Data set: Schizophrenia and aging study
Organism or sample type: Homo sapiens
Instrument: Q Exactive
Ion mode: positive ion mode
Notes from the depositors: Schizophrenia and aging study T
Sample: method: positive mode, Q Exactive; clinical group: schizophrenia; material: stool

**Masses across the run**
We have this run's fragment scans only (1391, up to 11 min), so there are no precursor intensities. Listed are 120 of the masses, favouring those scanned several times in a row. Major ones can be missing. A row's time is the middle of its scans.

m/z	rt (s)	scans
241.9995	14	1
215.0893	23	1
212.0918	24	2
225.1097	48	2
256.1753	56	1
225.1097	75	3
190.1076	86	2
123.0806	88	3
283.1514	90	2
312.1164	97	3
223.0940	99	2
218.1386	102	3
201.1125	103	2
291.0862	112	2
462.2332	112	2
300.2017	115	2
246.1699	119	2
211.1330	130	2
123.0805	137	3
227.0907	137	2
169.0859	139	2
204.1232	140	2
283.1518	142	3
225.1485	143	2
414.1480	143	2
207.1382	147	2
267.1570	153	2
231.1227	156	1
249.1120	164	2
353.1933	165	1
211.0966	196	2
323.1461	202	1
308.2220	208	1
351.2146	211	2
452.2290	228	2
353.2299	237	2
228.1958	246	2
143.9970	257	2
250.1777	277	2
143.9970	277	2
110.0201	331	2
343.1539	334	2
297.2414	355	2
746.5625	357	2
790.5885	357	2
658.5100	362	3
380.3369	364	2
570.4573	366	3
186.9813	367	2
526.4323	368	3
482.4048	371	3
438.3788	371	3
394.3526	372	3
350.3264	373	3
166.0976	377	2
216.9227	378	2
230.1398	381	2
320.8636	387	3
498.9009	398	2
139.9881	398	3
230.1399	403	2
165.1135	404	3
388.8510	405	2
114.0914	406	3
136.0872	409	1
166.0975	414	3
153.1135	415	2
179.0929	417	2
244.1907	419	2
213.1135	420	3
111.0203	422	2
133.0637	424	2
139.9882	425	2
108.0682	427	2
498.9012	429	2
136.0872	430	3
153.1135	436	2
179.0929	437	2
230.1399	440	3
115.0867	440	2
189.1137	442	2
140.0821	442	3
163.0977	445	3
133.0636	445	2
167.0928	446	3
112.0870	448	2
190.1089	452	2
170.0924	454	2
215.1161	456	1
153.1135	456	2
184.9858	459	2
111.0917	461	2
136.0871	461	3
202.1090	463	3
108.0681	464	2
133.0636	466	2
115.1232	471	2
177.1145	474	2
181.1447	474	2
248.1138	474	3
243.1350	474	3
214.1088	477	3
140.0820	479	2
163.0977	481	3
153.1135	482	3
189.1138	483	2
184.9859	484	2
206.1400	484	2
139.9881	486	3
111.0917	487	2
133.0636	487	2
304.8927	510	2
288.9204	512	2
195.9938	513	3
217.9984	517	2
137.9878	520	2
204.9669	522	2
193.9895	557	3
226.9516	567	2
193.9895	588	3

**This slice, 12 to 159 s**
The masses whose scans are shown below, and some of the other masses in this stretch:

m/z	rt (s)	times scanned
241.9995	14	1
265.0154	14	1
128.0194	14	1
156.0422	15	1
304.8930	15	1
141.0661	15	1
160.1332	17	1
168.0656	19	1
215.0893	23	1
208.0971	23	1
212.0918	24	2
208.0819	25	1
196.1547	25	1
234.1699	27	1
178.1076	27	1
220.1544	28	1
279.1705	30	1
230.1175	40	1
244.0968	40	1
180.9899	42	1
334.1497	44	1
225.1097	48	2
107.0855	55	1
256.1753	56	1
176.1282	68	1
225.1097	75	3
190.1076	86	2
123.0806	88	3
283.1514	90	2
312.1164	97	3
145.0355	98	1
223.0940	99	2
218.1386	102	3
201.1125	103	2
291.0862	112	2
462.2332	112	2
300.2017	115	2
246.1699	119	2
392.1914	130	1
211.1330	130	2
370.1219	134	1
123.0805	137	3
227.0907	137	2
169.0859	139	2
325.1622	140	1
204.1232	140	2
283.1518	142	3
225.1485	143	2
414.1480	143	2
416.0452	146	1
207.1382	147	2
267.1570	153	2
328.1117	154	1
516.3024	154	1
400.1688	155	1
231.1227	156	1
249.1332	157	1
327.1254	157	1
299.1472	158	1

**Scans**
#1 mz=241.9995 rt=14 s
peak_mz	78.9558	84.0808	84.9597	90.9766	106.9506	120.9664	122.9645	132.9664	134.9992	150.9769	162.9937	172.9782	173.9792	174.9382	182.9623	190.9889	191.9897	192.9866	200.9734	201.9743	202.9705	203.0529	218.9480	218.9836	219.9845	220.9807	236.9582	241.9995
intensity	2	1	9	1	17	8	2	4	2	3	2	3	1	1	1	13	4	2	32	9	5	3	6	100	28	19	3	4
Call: Reads as inorganic or metal-containing ion. (p = 0.80)

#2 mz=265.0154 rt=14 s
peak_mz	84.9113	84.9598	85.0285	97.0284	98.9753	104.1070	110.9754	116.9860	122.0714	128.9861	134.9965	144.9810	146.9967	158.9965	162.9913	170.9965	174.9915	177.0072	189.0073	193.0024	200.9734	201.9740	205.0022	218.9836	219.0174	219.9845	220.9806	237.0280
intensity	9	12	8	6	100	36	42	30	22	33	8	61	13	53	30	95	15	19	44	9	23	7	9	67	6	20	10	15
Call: Probably not a sample metabolite as such: calcium adduct ion, CaC12H10O3Na+. (p = 0.73)

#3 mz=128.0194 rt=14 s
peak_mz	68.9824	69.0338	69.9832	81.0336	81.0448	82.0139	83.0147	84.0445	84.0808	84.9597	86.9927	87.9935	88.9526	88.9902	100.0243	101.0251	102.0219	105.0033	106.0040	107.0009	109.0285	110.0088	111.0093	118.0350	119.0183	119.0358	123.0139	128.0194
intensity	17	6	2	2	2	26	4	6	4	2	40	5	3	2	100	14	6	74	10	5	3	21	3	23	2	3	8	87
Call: Probably not a sample metabolite as such: magnesium adduct ion, MgC3H6NO3+. (p = 0.73)

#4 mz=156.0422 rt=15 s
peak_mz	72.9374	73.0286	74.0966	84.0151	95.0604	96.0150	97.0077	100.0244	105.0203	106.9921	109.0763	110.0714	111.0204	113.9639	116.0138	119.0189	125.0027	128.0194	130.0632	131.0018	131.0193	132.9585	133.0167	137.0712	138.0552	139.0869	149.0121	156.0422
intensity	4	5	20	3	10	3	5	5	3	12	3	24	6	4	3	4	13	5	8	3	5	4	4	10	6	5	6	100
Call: Tentative composition C3H11NO4P+. This spectrum alone may not be enough to confirm it.

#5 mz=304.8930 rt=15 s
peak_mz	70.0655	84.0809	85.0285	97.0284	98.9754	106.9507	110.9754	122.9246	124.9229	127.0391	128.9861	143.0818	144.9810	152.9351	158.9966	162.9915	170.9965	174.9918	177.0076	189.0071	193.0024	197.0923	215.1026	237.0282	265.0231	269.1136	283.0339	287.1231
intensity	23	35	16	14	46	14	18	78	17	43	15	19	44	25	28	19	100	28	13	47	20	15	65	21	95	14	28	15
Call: Reads as inorganic or metal-containing ion. A better scan would help confirm this. (p = 0.78)

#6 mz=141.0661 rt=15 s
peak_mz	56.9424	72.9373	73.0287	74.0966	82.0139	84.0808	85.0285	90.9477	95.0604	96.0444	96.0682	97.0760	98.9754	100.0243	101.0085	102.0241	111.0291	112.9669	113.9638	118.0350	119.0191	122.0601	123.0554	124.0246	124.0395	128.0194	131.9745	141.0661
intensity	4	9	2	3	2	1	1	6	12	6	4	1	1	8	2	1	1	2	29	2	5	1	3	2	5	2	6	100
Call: Ion C6H9N2O2+, likely [M+H]+ of C6H8N2O2; structure open.

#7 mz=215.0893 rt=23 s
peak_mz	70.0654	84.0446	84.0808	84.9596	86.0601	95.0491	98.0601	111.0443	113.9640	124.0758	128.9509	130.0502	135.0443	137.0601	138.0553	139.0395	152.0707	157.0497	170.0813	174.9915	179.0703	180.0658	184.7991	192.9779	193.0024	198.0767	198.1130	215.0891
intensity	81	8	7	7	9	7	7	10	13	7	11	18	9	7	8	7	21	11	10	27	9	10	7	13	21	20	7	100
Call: Low-mass fragments fit 170.0813 C8H12NO3+, 157.0497 C7H9O4+, 139.0395 C7H7O3+, 138.0553 C7H8NO2+, 124.0758 C7H10NO+, 98.0601 C5H8NO+, 86.0601 C4H8NO+, 84.0808 C5H10N+, 84.0446 C4H6NO+, 70.0654 C4H8N+.

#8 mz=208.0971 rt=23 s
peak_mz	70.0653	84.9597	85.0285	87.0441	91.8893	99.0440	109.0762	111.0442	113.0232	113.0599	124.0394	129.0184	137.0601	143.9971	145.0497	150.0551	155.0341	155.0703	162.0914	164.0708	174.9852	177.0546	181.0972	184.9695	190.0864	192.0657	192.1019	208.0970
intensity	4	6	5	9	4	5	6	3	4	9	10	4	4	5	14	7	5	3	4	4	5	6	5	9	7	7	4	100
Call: Ion formula C11H14NO3+; adduct and structure open. A better scan would help confirm this. (p = 0.96).
Fragment ions: 70.0653 = C4H8N+; 85.0285 = C4H5O2+; 87.0441 = C4H7O2+; 99.0440 = C5H7O2+; 111.0442 = C6H7O2+ (loss of C5H7NO); 113.0232 = C5H5O3+ (loss of C6H9N); 113.0599 = C6H9O2+ (loss of C5H5NO); 124.0394 = C6H6NO2+ (loss of C5H8O); 137.0601 = C8H9O2+ (loss of C3H5NO); 150.0551 = C8H8NO2+ (loss of C3H6O); 155.0703 = C8H11O3+ (loss of C3H3N); 162.0914 = C10H12NO+ (loss of CH2O2); 164.0708 = C9H10NO2+ (loss of C2H4O); 177.0546 = C10H9O3+ (loss of CH5N); 190.0864 = C11H12NO2+ (loss of H2O); 192.0657 = C10H10NO3+ (loss of CH4); 208.0970 = C11H14NO3+ (precursor)

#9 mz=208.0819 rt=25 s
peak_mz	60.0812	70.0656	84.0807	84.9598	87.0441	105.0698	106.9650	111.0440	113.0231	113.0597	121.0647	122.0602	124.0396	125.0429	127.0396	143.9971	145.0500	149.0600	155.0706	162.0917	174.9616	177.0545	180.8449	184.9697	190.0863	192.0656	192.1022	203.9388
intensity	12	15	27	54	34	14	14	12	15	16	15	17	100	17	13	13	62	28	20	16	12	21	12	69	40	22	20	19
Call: Low-mass fragments fit 155.0706 C8H11O3+, 145.0500 C6H9O4+, 87.0441 C4H7O2+, 70.0656 C4H8N+, 60.0812 C3H10N+.

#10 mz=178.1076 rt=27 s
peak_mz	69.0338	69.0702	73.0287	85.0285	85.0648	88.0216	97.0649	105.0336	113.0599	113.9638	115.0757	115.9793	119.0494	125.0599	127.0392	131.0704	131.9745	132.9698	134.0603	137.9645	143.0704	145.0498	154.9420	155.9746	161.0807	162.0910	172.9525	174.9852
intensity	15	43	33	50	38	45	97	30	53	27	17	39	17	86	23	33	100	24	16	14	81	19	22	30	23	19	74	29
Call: Mass differences fit NH3 to 161.0807, H2O + NH3 to 143.0704. Low-mass fragments fit 161.0807 C7H13O4+, 131.0704 C6H11O3+, 115.0757 C6H11O2+, 85.0648 C5H9O+, 73.0287 C3H5O2+, 69.0702 C5H9+.

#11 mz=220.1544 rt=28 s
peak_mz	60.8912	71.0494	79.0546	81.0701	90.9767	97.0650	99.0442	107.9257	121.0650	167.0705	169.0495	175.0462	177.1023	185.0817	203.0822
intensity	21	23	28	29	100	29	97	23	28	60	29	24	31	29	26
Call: Tentative composition C10H22NO4+.

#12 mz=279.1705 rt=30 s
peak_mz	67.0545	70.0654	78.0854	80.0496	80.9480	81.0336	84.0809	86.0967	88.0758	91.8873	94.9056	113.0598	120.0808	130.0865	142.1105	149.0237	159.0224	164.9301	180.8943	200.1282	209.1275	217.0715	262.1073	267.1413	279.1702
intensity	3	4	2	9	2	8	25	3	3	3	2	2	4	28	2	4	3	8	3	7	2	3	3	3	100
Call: Ion C15H23N2O3+, likely [M]+ of C15H23N2O3; structure open. (p = 0.79). Class: Carboxylic acids and derivatives.
Ranked candidates for C15H23N2O3 [M]+: CCCC(=O)NC(CCCC[n+]1ccccc1)C(=O)O (in silico) 0.21; not listed 0.79
Fragment ions: 67.0545 = C5H7+; 70.0654 = C4H8N+; 80.0496 = C5H6N+; 81.0336 = C5H5O+; 84.0809 = C5H10N+; 86.0967 = C5H12N+; 88.0758 = C4H10NO+; 113.0598 = C6H9O2+; 120.0808 = C8H10N+; 130.0865 = C6H12NO2+; 149.0237 = C8H5O3+; 200.1282 = C10H18NO3+ (loss of C5H5N); 279.1702 = C15H23N2O3+ (precursor)

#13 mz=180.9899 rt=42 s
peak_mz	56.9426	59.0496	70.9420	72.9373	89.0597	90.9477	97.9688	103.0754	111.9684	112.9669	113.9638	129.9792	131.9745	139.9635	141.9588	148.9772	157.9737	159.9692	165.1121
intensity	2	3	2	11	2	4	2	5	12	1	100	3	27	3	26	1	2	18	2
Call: Reads as inorganic or metal-containing ion. (p = 0.80)

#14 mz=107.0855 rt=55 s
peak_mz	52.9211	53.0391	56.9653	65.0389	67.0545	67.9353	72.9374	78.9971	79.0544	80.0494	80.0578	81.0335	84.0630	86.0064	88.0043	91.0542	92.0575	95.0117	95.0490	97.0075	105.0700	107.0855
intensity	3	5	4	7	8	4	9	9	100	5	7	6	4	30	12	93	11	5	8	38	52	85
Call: Ion formula C8H11+; adduct and structure open. A better scan would help confirm this. (p = 0.97).
Fragment ions: 53.0391 = C4H5+ (loss of C4H6); 65.0389 = C5H5+ (loss of C3H6); 67.0545 = C5H7+ (loss of C3H4); 79.0544 = C6H7+ (loss of C2H4); 91.0542 = C7H7+ (loss of CH4); 107.0855 = C8H11+ (precursor)

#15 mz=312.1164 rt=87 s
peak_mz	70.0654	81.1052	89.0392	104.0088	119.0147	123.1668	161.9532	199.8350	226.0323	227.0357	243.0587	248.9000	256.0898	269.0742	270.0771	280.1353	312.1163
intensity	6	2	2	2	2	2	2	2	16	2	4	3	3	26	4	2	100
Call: Tentatively 6-piperazin-1-ylbenzo[b][1,4]benzothiazepin-2-ol, Oc1ccc2c(c1)Sc1ccccc1C(N1CCNCC1)=N2 or a related isomer (C17H17N3OS, [M+H]+). (p = 0.52).
Ranked candidates for C17H17N3OS [M+H]+: 6-piperazin-1-ylbenzo[b][1,4]benzothiazepin-2-ol, Oc1ccc2c(c1)Sc1ccccc1C(N1CCNCC1)=N2 0.46; not listed 0.54
Fragment ions: 70.0654 = C4H8N+; 89.0392 = C7H5+; 226.0323 = C13H8NOS+ (loss of C4H10N2); 243.0587 = C13H11N2OS+ (loss of C4H7N); 256.0898 = C14H14N3S+ (loss of C3H4O); 269.0742 = C15H13N2OS+ (loss of C2H5N); 312.1163 = C17H18N3OS+ (precursor)

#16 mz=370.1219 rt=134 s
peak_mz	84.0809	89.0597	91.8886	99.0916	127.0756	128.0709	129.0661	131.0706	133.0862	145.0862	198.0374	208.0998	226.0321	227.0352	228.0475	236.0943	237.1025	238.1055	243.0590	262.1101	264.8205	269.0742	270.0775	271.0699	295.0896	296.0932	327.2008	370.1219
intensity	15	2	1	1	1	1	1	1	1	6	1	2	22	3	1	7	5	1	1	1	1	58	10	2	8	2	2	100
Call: Ion C19H20N3O3S+, likely [M+H]+ of C19H19N3O3S; structure open. A better scan would help confirm this. (p = 0.89).
Ranked candidates for C19H19N3O3S [M+H]+: O=C(O)CN1CCN(C2=Nc3ccc(O)cc3Sc3ccccc32)CC1 (in silico) 0.16; not listed 0.84
Fragment ions: 84.0809 = C5H10N+; 145.0862 = C7H13O3+; 226.0321 = C13H8NOS+; 236.0943 = C15H12N2O+•; 237.1025 = C15H13N2O+; 269.0742 = C15H13N2OS+; 295.0896 = C17H15N2OS+ (loss of C2H5NO2); 370.1219 = C19H20N3O3S+ (precursor)

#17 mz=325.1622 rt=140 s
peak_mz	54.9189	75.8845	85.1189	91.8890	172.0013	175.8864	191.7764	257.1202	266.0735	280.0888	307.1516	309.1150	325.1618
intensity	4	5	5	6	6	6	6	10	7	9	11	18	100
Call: Tentative composition C15H26NaO6+. A better scan would help confirm this.

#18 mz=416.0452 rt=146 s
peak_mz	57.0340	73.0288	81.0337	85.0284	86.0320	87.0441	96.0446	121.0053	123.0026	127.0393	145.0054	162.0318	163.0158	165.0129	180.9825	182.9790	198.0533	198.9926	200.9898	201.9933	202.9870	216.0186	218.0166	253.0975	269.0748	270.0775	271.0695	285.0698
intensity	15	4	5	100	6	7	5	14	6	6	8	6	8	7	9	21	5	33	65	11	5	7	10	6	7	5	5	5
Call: Low-mass fragments fit 127.0393 C6H7O3+, 87.0441 C4H7O2+, 85.0284 C4H5O2+, 81.0337 C5H5O+.

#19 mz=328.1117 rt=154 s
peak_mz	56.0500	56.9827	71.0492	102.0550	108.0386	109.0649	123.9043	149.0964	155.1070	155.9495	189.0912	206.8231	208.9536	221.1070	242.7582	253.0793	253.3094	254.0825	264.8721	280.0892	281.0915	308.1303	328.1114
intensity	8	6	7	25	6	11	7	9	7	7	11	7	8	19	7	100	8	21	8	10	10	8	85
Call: Ion C17H18N3O2S+, likely [M+H]+ of C17H17N3O2S; structure open. A better scan would help confirm this. (p = 0.90).
Ranked candidates for C17H17N3O2S [M+H]+: O=C(O)CNCCN=C1Nc2ccccc2Sc2ccccc21 (in silico) 0.10; not listed 0.90
Fragment ions: 56.0500 = C3H6N+; 71.0492 = C4H7O+; 102.0550 = C4H8NO2+; 109.0649 = C7H9O+; 149.0964 = C10H13O+; 189.0912 = C12H13O2+; 221.1070 = C15H13N2+; 253.0793 = C15H13N2S+ (loss of C2H5NO2); 328.1114 = C17H18N3O2S+ (precursor)

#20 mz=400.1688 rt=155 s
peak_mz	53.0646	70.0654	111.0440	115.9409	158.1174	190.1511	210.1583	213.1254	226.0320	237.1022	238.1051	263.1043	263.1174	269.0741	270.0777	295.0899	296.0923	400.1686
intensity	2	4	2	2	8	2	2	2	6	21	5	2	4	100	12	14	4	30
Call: [M+H]+ of C21H25N3O3S; best candidate, uncertain: 7-Hydroxy Quetiapine, OCCOCCN1CCN(C2=Nc3ccc(O)cc3Sc3ccccc32)CC1. (p = 0.66).
Ranked candidates for C21H25N3O3S [M+H]+: 7-Hydroxy Quetiapine, OCCOCCN1CCN(C2=Nc3ccc(O)cc3Sc3ccccc32)CC1 0.66; Quetiapine Sulfoxide, [O-][S+]1c2ccccc2N=C(N2CCN(CCOCCO)CC2)c2ccccc21 0.06; OCCOCCN1CCN(C2=Nc3cc(O)ccc3Sc3ccccc32)CC1 0.04; not listed 0.24
Fragment ions: 158.1174 = C8H16NO2+; 226.0320 = C13H8NOS+; 237.1022 = C15H13N2O+; 269.0741 = C15H13N2OS+; 295.0899 = C17H15N2OS+; 400.1686 = C21H26N3O3S+ (precursor)

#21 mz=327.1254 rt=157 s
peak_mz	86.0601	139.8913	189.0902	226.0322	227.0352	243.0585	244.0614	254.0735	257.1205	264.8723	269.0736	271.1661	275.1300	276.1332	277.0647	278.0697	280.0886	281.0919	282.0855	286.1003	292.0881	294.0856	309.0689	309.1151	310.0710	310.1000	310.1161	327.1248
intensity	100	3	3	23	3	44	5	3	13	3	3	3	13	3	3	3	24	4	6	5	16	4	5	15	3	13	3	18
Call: Ion C19H20ClN2O+, likely [M+H]+ of C19H19ClN2O; structure open. A better scan would help confirm this. (p = 0.91).
Ranked candidates for C19H19ClN2O [M+H]+: OC1Cc2cccnc2C(=C2CCNCC2)c2ccc(Cl)cc21 0.10; OC1Cc2cc(Cl)ccc2C(=C2CCNCC2)c2ncccc21 0.09; [O-][n+]1cccc2c1C(=C1CCNCC1)c1ccc(Cl)cc1CC2 0.03; OC1(C2CCNCC2)c2ccc(Cl)cc2C=Cc2cccnc21 0.03; not listed 0.75
Fragment ions: 86.0601 = C4H8NO+; 257.1205 = C19H15N+•; 275.1300 = C19H17NO+•; 280.0886 = C18H15ClN+ (loss of CH5NO); 286.1003 = C17H17ClNO+ (loss of C2H3N); 292.0881 = C19H15ClN+ (loss of H2O + NH3); 309.1151 = C19H18ClN2+ (loss of H2O); 310.1000 = C19H17ClNO+ (loss of NH3); 327.1248 = C19H20ClN2O+ (precursor)

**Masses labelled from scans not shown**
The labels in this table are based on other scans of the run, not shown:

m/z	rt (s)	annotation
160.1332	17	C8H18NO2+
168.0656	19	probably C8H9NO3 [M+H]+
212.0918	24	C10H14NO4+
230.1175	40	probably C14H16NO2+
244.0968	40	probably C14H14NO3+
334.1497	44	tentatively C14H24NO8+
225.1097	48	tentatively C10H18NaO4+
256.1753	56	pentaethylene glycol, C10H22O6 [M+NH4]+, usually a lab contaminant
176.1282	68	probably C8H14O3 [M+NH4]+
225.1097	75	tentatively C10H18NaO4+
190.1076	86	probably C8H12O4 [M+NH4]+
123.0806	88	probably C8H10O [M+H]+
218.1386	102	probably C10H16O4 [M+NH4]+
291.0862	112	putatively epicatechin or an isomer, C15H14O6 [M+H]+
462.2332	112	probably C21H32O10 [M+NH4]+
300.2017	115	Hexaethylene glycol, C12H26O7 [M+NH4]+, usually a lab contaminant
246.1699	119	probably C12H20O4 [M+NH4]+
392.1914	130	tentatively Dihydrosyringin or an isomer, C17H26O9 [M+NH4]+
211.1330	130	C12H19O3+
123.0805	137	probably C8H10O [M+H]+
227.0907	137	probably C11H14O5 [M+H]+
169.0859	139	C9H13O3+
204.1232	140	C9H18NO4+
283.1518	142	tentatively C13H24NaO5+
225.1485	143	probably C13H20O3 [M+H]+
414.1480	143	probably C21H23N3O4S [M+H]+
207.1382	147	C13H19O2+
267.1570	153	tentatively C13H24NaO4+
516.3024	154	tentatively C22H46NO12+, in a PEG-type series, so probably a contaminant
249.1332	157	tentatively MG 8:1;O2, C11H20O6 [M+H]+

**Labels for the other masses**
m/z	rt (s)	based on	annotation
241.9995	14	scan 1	probably an inorganic or metal-containing ion
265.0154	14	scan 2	probably a calcium adduct ion
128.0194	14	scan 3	probably a magnesium adduct ion
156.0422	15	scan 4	tentatively C3H11NO4P+
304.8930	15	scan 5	probably an inorganic or metal-containing ion
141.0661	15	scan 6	probably C6H8N2O2 [M+H]+
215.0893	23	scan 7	no label
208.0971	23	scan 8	probably C11H14NO3+
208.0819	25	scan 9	no label
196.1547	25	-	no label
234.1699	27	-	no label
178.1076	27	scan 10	no label
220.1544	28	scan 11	tentatively C10H22NO4+
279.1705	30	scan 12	probably C15H23N2O3 [M]+
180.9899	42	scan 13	probably an inorganic or metal-containing ion
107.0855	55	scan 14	probably C8H11+
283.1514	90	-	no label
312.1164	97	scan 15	tentatively 6-piperazin-1-ylbenzo[b][1,4]benzothiazepin-2-ol or an isomer, C17H17N3OS [M+H]+
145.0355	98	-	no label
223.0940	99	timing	probably [M+Na]+ of the molecule that gives 218.1386 (C10H16O4)
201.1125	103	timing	probably [M+H]+ of the molecule that gives 218.1386 (C10H16O4)
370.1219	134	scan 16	probably C19H19N3O3S [M+H]+
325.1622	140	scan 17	tentatively C15H26NaO6+
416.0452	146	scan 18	no label
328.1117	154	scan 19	probably C17H17N3O2S [M+H]+
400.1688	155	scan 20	tentatively 7-Hydroxy Quetiapine, C21H25N3O3S [M+H]+
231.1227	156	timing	probably [M+H-H2O]+ of the molecule that gives 249.1332 (tentatively MG 8:1;O2)
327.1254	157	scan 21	probably C19H19ClN2O [M+H]+
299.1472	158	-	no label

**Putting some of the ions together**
- At 102 s, 3 masses probably come from one molecule, C10H16O4: 218.1386 [M+NH4]+, 201.1125 [M+H]+ and 223.0940 [M+Na]+.
- At 157 s, 2 masses probably come from one molecule, tentatively MG 8:1;O2 (C11H20O6): 249.1332 [M+H]+ and 231.1227 [M+H-H2O]+.